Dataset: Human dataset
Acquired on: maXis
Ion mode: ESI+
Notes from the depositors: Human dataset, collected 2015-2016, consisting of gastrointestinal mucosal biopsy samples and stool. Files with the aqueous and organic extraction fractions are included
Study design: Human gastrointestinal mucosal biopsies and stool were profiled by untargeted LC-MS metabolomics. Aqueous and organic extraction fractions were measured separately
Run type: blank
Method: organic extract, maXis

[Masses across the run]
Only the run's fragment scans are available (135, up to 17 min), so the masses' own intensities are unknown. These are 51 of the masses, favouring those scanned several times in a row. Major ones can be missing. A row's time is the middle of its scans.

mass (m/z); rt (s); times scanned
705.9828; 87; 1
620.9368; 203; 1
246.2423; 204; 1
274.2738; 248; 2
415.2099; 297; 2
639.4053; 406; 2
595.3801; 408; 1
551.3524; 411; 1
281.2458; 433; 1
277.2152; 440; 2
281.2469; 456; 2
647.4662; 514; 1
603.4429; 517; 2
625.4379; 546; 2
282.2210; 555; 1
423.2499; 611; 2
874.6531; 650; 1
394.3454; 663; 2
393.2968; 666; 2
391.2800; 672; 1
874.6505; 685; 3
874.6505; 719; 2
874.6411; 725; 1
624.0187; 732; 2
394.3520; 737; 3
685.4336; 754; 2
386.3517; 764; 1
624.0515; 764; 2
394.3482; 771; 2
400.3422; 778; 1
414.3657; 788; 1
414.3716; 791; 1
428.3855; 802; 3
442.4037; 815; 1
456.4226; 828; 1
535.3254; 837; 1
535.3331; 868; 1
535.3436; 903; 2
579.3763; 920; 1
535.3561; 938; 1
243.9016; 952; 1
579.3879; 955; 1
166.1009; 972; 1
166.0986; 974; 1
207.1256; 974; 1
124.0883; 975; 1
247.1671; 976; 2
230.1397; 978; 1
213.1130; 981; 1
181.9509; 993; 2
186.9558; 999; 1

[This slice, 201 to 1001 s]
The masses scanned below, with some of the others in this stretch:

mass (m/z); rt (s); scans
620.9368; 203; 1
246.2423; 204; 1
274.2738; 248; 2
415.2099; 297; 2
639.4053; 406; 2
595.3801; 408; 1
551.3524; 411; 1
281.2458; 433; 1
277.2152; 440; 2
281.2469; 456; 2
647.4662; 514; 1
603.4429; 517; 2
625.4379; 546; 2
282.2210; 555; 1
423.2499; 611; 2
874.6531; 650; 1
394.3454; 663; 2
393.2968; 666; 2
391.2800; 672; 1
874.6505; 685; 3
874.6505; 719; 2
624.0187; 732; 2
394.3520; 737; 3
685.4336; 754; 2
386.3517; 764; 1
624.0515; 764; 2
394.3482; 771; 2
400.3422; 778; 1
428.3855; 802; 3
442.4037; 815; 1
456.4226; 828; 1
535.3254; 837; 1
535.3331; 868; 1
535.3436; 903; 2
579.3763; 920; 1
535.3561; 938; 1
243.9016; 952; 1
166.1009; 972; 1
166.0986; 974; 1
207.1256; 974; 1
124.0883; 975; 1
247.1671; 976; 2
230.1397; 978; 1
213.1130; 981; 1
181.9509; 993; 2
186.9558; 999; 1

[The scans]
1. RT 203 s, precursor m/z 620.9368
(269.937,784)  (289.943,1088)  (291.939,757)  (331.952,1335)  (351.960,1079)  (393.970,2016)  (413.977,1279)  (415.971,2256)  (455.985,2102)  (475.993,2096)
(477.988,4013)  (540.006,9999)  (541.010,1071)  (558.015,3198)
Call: Reads as inorganic or metal-containing ion.

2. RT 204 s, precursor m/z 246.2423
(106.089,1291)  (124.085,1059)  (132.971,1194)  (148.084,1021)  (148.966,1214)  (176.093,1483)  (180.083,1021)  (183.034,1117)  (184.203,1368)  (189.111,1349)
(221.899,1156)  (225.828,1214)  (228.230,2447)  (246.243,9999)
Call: Ion formula probably C14H32NO2+. Much of the strong signal is not assigned to this ion.

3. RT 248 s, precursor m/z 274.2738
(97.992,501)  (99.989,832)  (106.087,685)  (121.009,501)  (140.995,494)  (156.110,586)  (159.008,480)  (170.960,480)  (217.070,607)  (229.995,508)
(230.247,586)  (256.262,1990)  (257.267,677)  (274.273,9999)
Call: Ion formula probably C16H36NO2+.

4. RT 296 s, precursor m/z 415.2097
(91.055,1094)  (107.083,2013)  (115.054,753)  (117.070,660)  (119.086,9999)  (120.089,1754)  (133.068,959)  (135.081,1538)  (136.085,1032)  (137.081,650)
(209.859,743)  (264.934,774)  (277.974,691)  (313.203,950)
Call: Ion formula C22H32NaO6+; adduct and structure open. This scan alone may not settle the call.
Peak formulas, by exact mass:
137.081 C5H13O4+
135.081 C9H11O+
119.086 C9H11+
117.070 C9H9+
115.054 C9H7+
91.055 C7H7+

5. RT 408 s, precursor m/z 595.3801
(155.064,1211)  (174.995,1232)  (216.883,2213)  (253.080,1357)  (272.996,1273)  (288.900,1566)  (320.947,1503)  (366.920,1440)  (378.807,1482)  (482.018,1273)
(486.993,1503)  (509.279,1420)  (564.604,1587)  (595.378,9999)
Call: Ion formula probably C31H56NaO9+. This ion alone may not settle the call. Much of the strong signal is not assigned to this ion.

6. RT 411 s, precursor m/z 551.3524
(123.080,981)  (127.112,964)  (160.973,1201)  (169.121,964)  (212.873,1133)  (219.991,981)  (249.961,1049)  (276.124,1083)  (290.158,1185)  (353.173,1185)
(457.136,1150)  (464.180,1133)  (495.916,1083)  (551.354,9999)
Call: Ion formula C29H52NaO8+; adduct and structure open. This ion alone may not settle the call.

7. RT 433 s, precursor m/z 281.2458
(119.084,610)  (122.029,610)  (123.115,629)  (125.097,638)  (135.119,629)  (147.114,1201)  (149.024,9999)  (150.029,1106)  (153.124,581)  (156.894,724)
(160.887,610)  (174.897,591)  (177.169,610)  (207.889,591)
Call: Ion formula probably C18H33O2+. This scan alone may not settle the call. Much of the strong signal is not assigned to this ion.

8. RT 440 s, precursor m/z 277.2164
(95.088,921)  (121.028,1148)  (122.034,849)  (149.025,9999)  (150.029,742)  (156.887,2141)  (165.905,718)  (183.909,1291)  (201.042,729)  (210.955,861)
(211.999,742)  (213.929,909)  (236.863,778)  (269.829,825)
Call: Ion formula probably C18H29O2+. Much of the strong signal is not assigned to this ion.

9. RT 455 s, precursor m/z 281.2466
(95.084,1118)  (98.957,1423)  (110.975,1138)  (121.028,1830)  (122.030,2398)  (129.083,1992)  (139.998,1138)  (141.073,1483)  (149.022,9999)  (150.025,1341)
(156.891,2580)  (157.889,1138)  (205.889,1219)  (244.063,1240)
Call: Ion formula probably C18H33O2+. Much of the strong signal is not assigned to this ion.

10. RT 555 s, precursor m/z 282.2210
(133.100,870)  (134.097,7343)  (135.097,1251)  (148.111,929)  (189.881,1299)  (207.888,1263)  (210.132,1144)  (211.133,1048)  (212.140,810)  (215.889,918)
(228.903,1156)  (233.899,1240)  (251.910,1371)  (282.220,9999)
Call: C20H28N+; most likely C20H27N as [M+H]+. No structure assigned.

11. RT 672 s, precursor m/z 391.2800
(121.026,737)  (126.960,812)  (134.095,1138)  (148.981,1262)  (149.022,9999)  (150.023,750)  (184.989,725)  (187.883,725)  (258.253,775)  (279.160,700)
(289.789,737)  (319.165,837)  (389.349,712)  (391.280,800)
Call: C24H39O4+; most likely C24H38O4 as [M+H]+. No structure assigned. This scan alone may not settle the call.
Candidates for C24H38O4 [M+H]+, with the chance of each:
2-O-octan-3-yl 1-O-octyl benzene-1,2-dicarboxylate, CCCCCCCCOC(=O)c1ccccc1C(=O)OC(CC)CCCCC (0.11)
2-hexadecoxycarbonylbenzoic acid, CCCCCCCCCCCCCCCCOC(=O)c1ccccc1C(=O)O (0.04)
Dioctyl Phthalate, CCCCCCCCOC(=O)c1ccccc1C(=O)OCCCCCCCC (0.04)
other (0.81)
Peak formulas, by exact mass:
391.280 C24H39O4+ precursor
279.160 C16H23O4+
149.022 C8H5O3+

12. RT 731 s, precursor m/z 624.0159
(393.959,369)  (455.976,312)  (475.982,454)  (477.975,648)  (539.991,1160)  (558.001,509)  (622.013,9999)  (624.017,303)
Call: Reads as inorganic or metal-containing ion.

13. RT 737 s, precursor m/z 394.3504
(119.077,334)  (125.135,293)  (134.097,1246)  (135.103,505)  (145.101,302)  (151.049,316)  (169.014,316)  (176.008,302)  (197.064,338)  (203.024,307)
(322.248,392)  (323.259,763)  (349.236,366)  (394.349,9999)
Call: Ion formula probably C21H48NO5+. This spectrum alone may not be enough to confirm it.

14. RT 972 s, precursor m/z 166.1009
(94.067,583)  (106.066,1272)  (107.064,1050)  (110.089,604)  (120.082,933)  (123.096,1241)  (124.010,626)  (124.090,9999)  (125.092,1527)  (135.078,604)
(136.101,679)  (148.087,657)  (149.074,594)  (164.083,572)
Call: Precursor loses C2H2O to 124.090, HNCO to 123.096. No formula scored well. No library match.

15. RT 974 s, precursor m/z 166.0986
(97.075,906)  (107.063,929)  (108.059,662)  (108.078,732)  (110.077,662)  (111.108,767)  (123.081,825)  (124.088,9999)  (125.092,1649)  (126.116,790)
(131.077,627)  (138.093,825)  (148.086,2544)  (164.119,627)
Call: Ion formula probably C8H12N3O+. This scan alone may not settle the call.

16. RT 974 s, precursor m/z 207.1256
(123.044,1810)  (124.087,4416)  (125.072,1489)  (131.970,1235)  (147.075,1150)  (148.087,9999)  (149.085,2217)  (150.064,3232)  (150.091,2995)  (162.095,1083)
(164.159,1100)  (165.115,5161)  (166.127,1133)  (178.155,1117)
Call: Precursor loses C2H2O to 165.115. Fragments with one fitting formula: 125.072 C6H9N2O+. No formula scored well. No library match.

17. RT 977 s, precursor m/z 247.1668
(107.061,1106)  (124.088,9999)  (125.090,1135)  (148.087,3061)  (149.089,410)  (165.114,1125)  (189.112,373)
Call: Ion formula probably C12H19N6+.
Peak formulas, by exact mass:
165.114 C8H13N4+
148.087 C8H10N3+
124.088 C6H10N3+
107.061 C6H7N2+

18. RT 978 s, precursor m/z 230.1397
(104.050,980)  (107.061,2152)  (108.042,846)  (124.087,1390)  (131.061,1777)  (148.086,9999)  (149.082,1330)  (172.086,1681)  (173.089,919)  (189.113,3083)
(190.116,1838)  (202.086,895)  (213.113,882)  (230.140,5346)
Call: Ion formula C12H16N5+; adduct and structure open. This scan alone may not settle the call.
Peak formulas, by exact mass:
230.140 C12H16N5+ precursor
213.113 C12H13N4+
189.113 C10H13N4+
172.086 C10H10N3+
149.082 C7H9N4+
148.086 C8H10N3+
131.061 C8H7N2+
124.087 C6H10N3+
107.061 C6H7N2+
104.050 C7H6N+

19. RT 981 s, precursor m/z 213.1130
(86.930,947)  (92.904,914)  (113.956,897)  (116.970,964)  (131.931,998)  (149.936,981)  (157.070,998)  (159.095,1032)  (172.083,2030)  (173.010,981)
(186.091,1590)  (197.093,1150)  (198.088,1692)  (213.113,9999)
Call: Ion formula probably C12H13N4+. This ion alone may not settle the call.

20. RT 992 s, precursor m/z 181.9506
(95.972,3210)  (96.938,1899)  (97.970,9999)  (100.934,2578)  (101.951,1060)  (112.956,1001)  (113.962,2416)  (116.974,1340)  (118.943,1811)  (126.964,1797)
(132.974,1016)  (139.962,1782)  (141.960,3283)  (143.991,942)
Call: Reads as inorganic or metal-containing ion. This scan alone may not settle the call.

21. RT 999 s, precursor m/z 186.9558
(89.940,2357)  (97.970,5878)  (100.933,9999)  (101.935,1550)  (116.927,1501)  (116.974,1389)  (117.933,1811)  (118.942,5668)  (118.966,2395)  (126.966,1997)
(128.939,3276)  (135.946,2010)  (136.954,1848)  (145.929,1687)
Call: Reads as inorganic or metal-containing ion. This scan alone may not settle the call.

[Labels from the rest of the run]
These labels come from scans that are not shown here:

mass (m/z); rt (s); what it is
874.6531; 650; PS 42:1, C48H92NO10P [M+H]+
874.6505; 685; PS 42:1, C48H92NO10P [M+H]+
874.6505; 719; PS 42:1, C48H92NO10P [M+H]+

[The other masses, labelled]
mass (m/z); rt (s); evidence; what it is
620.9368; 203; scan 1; probably an inorganic or metal-containing ion
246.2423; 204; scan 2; tentatively C14H32NO2+ (the spectrum may be mixed)
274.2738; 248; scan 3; tentatively C16H36NO2+
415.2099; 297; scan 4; probably C22H32NaO6+
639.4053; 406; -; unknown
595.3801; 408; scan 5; tentatively C31H56NaO9+ (the spectrum may be mixed)
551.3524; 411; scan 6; probably C29H52NaO8+
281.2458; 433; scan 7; tentatively C18H33O2+ (the spectrum may be mixed)
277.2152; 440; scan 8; tentatively C18H29O2+ (the spectrum may be mixed)
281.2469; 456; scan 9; tentatively C18H33O2+ (the spectrum may be mixed)
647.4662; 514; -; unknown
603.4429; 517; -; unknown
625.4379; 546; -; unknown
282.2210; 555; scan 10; probably C20H27N [M+H]+
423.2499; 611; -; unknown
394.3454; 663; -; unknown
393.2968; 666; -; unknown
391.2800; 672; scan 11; probably C24H38O4 [M+H]+
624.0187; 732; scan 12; probably an inorganic or metal-containing ion
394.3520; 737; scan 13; tentatively C21H48NO5+
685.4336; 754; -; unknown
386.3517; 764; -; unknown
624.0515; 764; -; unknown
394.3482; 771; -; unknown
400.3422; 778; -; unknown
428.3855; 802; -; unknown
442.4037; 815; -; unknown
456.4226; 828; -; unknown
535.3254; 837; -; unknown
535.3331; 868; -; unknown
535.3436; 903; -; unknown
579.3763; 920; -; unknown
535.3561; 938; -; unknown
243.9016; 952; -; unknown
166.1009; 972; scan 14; unknown
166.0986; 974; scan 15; tentatively C8H12N3O+
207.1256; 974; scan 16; unknown
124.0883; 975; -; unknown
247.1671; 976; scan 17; tentatively C12H19N6+
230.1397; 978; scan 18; probably C12H16N5+
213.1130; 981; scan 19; tentatively C12H13N4+
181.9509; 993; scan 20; probably an inorganic or metal-containing ion
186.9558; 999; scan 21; probably an inorganic or metal-containing ion